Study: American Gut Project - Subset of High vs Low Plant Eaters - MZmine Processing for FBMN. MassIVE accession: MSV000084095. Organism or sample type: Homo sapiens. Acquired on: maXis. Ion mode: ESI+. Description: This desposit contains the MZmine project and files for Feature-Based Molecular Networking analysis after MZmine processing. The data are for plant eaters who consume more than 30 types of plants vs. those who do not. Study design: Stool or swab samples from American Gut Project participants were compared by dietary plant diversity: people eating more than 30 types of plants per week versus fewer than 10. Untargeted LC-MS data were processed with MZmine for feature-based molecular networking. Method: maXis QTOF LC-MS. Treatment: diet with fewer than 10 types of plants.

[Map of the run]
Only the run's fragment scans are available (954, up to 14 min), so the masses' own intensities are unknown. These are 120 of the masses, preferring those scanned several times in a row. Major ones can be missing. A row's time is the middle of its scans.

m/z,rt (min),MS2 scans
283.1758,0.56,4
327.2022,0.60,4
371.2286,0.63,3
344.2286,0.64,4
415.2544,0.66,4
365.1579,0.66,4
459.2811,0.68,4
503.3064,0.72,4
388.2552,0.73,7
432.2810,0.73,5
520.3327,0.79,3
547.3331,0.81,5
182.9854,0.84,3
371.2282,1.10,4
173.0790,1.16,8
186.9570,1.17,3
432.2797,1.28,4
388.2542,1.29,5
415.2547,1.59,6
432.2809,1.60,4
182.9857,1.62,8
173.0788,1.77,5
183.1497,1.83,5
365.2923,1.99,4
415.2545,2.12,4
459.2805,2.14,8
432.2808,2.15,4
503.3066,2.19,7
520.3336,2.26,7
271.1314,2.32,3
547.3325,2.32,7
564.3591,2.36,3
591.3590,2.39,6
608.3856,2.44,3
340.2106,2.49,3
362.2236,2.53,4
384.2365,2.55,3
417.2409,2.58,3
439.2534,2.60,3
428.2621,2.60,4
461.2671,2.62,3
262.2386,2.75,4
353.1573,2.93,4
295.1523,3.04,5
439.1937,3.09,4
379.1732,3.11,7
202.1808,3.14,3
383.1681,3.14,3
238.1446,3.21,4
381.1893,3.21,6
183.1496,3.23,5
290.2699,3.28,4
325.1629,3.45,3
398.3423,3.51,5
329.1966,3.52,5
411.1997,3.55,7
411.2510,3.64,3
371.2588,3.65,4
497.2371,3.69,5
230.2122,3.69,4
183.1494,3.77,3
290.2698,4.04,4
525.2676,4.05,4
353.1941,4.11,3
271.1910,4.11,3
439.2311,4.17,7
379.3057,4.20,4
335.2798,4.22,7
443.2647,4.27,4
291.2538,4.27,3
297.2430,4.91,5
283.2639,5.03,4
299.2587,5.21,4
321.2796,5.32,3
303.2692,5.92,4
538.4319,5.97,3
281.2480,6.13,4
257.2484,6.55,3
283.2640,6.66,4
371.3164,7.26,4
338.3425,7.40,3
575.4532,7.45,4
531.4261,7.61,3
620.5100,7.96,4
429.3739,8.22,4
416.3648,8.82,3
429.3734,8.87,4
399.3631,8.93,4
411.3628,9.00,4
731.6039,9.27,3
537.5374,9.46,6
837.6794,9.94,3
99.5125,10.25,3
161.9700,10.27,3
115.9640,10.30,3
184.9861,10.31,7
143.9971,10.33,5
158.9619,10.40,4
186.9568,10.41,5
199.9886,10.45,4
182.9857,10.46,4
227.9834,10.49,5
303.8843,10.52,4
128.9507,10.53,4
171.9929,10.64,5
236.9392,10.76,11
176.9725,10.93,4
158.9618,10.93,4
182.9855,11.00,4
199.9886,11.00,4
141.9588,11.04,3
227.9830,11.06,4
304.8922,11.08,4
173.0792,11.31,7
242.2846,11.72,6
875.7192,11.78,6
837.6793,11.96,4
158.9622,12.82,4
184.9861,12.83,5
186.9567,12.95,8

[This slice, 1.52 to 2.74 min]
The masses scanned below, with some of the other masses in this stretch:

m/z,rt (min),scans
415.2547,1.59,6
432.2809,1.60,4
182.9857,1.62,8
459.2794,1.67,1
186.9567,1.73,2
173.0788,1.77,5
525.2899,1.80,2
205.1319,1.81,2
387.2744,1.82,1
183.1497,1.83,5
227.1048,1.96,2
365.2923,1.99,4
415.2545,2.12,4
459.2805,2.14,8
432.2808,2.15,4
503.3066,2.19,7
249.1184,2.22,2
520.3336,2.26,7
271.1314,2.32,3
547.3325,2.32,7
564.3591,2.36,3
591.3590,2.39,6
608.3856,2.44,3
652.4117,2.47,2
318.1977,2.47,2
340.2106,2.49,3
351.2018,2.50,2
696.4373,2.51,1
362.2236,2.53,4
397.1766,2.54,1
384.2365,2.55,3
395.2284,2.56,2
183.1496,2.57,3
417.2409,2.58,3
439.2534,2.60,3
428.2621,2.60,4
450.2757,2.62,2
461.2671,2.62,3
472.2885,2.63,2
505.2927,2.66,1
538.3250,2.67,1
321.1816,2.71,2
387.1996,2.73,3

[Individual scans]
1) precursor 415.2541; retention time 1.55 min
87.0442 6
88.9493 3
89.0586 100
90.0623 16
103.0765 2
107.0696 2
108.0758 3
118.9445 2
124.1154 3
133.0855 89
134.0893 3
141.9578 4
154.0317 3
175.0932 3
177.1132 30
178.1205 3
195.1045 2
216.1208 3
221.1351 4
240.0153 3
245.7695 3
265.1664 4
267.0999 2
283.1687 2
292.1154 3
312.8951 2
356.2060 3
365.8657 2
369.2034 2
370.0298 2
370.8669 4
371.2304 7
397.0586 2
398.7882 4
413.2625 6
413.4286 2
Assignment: [M+H]+ of C18H38O10, probably Nonaethylene glycol, OCCOCCOCCOCCOCCOCCOCCOCCOCCO. A better scan would help confirm this. Estimated probability 0.77.
Candidates for C18H38O10 [M+H]+, with the chance of each:
  Nonaethylene glycol, OCCOCCOCCOCCOCCOCCOCCOCCOCCO (0.77)
  OCCOCCOCCOCC(COCCO)COCCOCCOCCO (0.04)
  COCOCOCCCOCOCCCOCOCCCOCCOCCO (0.03)
  other (0.16)

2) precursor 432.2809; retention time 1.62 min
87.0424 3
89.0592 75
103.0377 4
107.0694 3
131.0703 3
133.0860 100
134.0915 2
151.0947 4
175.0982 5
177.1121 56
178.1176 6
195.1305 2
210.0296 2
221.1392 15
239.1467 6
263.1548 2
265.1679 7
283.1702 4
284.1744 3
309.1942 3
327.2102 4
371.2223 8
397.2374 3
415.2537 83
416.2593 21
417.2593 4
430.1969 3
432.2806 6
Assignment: Elutes with scan 1, and together they fit one molecule, C18H38O10, as [M+H]+ there and [M+NH4]+ here. Neutral losses: NH3 to 415.2537. Fragments: 415.2537 C18H39O10+, 133.0860 C6H13O3+. [M+NH4]+ of C18H38O10, probably Nonaethylene glycol, OCCOCCOCCOCCOCCOCCOCCOCCOCCO. Estimated probability 0.85.
Candidates for C18H38O10 [M+NH4]+, with the chance of each:
  Nonaethylene glycol, OCCOCCOCCOCCOCCOCCOCCOCCOCCO (0.85)
  other (0.15)

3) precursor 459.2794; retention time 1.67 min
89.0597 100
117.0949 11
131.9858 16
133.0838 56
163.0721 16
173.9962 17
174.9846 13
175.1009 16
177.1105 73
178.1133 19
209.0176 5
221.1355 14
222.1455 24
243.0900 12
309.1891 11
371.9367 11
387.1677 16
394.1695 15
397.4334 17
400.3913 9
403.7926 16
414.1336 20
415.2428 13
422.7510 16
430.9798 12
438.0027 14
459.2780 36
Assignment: Fragments: 309.1891 C14H29O7+, 89.0597 C4H9O2+. [M+H]+ of C20H42O11, probably decaethylene glycol, OCCOCCOCCOCCOCCOCCOCCOCCOCCOCCO. Much of the strong signal is not assigned to this ion.

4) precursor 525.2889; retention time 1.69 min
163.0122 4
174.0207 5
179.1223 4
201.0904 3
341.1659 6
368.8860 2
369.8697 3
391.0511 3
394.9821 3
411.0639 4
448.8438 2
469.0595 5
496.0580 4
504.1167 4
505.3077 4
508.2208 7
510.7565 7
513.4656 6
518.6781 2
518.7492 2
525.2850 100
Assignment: The ion is C22H46NaO12+. Another ion of the same compound would help confirm this.

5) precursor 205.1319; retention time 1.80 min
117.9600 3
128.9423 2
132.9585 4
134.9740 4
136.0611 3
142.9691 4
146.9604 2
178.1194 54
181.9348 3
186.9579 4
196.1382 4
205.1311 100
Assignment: Neutral losses: HCN to 178.1194. Ion formula probably C10H18N2NaO+. A better scan would help confirm this. Estimated probability 0.87.

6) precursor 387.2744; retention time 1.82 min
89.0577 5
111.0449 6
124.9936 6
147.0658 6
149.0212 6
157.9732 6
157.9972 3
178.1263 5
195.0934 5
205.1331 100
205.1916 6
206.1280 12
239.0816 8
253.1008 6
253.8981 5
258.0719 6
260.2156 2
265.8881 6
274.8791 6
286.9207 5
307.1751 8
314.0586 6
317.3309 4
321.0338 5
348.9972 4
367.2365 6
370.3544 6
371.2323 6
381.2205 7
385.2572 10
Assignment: Ion formula probably C20H36N4NaO2+. A better scan would help confirm this. Estimated probability 0.60.

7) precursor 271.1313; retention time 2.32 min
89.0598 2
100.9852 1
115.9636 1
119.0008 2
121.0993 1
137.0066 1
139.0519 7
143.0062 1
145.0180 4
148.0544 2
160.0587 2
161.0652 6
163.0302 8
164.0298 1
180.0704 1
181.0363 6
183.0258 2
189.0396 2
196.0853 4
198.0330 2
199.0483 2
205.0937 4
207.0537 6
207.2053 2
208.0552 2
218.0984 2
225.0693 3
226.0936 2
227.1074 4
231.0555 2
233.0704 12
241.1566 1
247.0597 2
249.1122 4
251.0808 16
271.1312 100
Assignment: Probably not a sample metabolite as such: calcium adduct ion, CaC9H24N2O3Na+. Estimated probability 0.59.

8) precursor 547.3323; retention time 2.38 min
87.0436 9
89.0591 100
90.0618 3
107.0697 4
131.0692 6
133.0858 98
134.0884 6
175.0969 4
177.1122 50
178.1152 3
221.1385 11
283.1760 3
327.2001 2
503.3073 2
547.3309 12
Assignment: [M+H]+ of C24H50O13, probably dodecaethylene glycol, OCCOCCOCCOCCOCCOCCOCCOCCOCCOCCOCCOCCO. Estimated probability 0.71.
Candidates for C24H50O13 [M+H]+, with the chance of each:
  dodecaethylene glycol, OCCOCCOCCOCCOCCOCCOCCOCCOCCOCCOCCOCCO (0.71)
  other (0.29)

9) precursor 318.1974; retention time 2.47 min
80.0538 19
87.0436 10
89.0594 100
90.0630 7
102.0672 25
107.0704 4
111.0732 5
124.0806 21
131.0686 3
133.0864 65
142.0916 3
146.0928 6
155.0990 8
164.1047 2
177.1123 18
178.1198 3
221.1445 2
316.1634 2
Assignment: Small ions: 89.0594 C4H9O2+, 87.0436 C4H7O2+. No formula scored well. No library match.

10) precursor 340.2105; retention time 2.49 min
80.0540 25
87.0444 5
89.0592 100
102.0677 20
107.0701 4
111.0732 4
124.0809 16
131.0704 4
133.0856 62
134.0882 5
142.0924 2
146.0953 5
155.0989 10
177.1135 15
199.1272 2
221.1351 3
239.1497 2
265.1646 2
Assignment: Small ions: 133.0856 C6H13O3+, 89.0592 C4H9O2+. No formula scored well. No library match.

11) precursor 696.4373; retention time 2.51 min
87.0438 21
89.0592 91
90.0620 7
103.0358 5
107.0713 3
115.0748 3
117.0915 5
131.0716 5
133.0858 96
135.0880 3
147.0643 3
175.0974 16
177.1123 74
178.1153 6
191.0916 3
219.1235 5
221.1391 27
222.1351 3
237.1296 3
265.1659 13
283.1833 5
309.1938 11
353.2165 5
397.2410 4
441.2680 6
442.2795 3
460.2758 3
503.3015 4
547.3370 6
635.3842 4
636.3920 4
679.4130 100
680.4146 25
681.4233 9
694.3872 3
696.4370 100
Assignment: Peaks explained: 353.2165 C16H33O8+, 177.1123 C8H17O4+, 133.0858 C6H13O3+, 117.0915 C6H13O2+, 89.0592 C4H9O2+, 87.0438 C4H7O2+. [M+NH4]+ of C30H62O16, probably HO-PEG15-OH, OCCOCCOCCOCCOCCOCCOCCOCCOCCOCCOCCOCCOCCOCCOCCO. Estimated probability 0.75. Class: Organooxygen compounds.
Candidates for C30H62O16 [M+NH4]+, with the chance of each:
  HO-PEG15-OH, OCCOCCOCCOCCOCCOCCOCCOCCOCCOCCOCCOCCOCCOCCOCCO (0.75)
  other (0.25)

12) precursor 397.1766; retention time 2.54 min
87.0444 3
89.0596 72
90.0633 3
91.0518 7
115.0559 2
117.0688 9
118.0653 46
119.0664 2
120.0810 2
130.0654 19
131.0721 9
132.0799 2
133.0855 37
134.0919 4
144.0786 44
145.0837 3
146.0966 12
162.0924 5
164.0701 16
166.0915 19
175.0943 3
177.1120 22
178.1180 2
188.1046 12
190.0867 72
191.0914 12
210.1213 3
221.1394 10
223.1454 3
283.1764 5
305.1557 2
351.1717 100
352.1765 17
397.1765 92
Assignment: Assigned product ions: 190.0867 C11H12NO2+, 164.0701 C9H10NO2+, 130.0654 C9H8N+, 118.0653 C8H8N+. Benazeprilat, O=C(O)CN1C(=O)C(NC(CCc2ccccc2)C(=O)O)CCc2ccccc21 or a close isomer (C22H24N2O5, [M+H]+). Estimated probability 0.93.

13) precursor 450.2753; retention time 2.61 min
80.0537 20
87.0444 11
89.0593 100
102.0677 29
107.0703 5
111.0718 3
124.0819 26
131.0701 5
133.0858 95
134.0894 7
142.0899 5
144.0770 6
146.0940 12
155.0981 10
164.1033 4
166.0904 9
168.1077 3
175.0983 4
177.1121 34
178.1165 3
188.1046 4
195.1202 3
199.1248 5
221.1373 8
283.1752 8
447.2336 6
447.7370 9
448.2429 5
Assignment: Small ions: 133.0858 C6H13O3+, 131.0701 C6H11O3+, 107.0703 C4H11O3+, 89.0593 C4H9O2+, 87.0444 C4H7O2+. No formula scored well. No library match.

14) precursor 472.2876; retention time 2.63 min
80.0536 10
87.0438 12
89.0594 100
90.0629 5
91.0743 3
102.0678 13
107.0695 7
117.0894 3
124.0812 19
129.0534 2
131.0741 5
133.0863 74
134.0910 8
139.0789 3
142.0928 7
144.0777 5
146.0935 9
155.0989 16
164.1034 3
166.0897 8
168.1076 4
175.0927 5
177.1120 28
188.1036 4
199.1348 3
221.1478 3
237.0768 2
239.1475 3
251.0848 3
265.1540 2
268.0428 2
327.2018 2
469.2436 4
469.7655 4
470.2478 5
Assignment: Small ions: 133.0863 C6H13O3+, 107.0695 C4H11O3+, 89.0594 C4H9O2+, 87.0438 C4H7O2+. No formula scored well. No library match.

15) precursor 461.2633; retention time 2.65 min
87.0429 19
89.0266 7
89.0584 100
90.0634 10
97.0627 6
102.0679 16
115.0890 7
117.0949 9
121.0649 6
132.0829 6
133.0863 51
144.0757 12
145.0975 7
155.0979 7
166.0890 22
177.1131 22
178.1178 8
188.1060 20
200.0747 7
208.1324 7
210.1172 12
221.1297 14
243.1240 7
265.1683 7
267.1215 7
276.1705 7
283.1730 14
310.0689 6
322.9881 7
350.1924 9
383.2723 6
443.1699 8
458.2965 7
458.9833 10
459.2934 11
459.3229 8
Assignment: Small ions: 145.0975 C6H13N2O2+, 133.0863 C6H13O3+, 121.0649 C8H9O+. No formula scored well. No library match.

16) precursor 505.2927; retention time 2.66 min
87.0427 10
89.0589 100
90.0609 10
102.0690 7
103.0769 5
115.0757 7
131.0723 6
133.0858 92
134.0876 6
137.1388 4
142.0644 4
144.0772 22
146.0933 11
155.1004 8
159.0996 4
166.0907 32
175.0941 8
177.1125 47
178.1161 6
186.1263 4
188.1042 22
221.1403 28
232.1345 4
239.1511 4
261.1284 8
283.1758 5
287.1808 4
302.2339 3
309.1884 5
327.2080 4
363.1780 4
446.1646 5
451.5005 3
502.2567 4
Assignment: Small ions: 133.0858 C6H13O3+, 115.0757 C6H11O2+. No formula scored well. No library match.

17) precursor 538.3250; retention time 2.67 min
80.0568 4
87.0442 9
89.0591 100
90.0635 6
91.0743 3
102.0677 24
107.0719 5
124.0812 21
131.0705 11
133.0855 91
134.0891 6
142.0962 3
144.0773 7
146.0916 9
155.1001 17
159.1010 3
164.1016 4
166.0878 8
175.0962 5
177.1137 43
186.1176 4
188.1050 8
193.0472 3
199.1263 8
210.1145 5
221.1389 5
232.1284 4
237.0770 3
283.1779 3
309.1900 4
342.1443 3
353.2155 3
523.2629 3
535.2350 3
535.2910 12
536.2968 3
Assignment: Small ions: 146.0916 C5H12N3O2+, 133.0855 C6H13O3+, 131.0705 C6H11O3+, 89.0591 C4H9O2+, 87.0442 C4H7O2+. No formula scored well. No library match.

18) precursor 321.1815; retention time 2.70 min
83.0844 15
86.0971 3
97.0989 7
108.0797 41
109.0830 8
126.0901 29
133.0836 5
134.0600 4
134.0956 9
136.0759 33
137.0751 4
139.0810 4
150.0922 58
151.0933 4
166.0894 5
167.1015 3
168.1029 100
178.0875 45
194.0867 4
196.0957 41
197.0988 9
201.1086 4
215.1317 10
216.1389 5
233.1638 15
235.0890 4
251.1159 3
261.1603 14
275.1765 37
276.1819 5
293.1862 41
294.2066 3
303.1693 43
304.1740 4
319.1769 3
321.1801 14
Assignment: Neutral losses: H2O to 303.1693, CO to 293.1862, CH2O2 to 275.1765, C2H4O2 to 261.1603. Ion formula probably C17H25N2O4+. A better scan would help confirm this.

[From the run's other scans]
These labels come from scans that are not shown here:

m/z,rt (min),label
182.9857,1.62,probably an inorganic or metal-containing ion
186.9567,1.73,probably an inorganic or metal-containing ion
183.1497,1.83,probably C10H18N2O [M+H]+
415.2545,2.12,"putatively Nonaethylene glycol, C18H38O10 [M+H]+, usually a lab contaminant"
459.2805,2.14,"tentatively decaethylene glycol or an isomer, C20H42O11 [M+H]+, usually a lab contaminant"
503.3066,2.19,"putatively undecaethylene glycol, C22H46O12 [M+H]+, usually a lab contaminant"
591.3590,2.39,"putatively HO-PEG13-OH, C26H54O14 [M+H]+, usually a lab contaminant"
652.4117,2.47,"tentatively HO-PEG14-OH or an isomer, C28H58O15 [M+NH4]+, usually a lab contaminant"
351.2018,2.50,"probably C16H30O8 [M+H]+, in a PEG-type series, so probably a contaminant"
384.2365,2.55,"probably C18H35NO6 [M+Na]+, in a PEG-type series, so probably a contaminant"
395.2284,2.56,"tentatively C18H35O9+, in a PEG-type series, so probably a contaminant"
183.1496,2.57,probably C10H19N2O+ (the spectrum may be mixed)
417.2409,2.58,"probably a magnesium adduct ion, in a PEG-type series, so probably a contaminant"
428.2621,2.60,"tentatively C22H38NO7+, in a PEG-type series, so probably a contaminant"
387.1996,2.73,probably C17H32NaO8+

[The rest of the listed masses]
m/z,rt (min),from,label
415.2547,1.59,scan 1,"likely Nonaethylene glycol, C18H38O10 [M+H]+, usually a lab contaminant"
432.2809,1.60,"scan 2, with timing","probably [M+NH4]+ of the molecule that gives 415.2547 (likely Nonaethylene glycol), usually a lab contaminant"
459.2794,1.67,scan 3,"likely decaethylene glycol, C20H42O11 [M+H]+ (the spectrum may be mixed), usually a lab contaminant"
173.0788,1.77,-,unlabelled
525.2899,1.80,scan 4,probably C22H46NaO12+
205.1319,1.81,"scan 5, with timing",probably [M+Na]+ of the molecule that gives 183.1497 (C10H18N2O)
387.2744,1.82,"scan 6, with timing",probably [2M+Na]+ of the molecule that gives 183.1497 (C10H18N2O)
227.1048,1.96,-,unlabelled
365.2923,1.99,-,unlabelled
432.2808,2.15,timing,"probably [M+NH4]+ of the molecule that gives 415.2545 (putatively Nonaethylene glycol), usually a lab contaminant"
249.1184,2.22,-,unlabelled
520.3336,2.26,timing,"probably [M+NH4]+ of the molecule that gives 503.3066 (putatively undecaethylene glycol), usually a lab contaminant"
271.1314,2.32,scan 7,probably a calcium adduct ion
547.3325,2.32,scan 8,"likely dodecaethylene glycol, C24H50O13 [M+H]+, usually a lab contaminant"
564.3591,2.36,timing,"probably [M+NH4]+ of the molecule that gives 547.3325 (likely dodecaethylene glycol), usually a lab contaminant"
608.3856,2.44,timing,"probably [M+NH4]+ of the molecule that gives 591.3590 (putatively HO-PEG13-OH), usually a lab contaminant"
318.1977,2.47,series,"probably a PEG-type polymer or detergent, in a series with steps of C2H4O"
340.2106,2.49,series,"probably a PEG-type polymer or detergent, in a series with steps of C2H4O"
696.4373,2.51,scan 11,"likely HO-PEG15-OH, C30H62O16 [M+NH4]+, usually a lab contaminant"
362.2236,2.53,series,"probably a PEG-type polymer or detergent, in a series with steps of C2H4O"
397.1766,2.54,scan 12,"Benazeprilat or an isomer, C22H24N2O5 [M+H]+"
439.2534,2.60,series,"probably a PEG-type polymer or detergent, in a series with steps of C2H4O"
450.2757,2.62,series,"probably a PEG-type polymer or detergent, in a series with steps of C2H4O"
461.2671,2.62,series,"probably a PEG-type polymer or detergent, in a series with steps of C2H4O"
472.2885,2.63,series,"probably a PEG-type polymer or detergent, in a series with steps of C2H4O"
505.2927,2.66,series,"probably a PEG-type polymer or detergent, in a series with steps of C2H4O"
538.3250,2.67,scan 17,unlabelled
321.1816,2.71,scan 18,tentatively C17H25N2O4+

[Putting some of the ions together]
- At 1.59 min, 2 masses probably come from one molecule, likely Nonaethylene glycol (C18H38O10), usually a lab contaminant: 415.2547 [M+H]+ and 432.2809 [M+NH4]+.
- At 1.83 min, 3 masses probably come from one molecule, C10H18N2O: 183.1497 [M+H]+, 205.1319 [M+Na]+ and 387.2744 [2M+Na]+.
- At 2.12 min, 2 masses probably come from one molecule, putatively Nonaethylene glycol (C18H38O10), usually a lab contaminant: 415.2545 [M+H]+ and 432.2808 [M+NH4]+.
- At 2.19 min, 2 masses probably come from one molecule, putatively undecaethylene glycol (C22H46O12), usually a lab contaminant: 503.3066 [M+H]+ and 520.3336 [M+NH4]+.
- At 2.32 min, 2 masses probably come from one molecule, likely dodecaethylene glycol (C24H50O13), usually a lab contaminant: 547.3325 [M+H]+ and 564.3591 [M+NH4]+.
- At 2.39 min, 2 masses probably come from one molecule, putatively HO-PEG13-OH (C26H54O14), usually a lab contaminant: 591.3590 [M+H]+ and 608.3856 [M+NH4]+.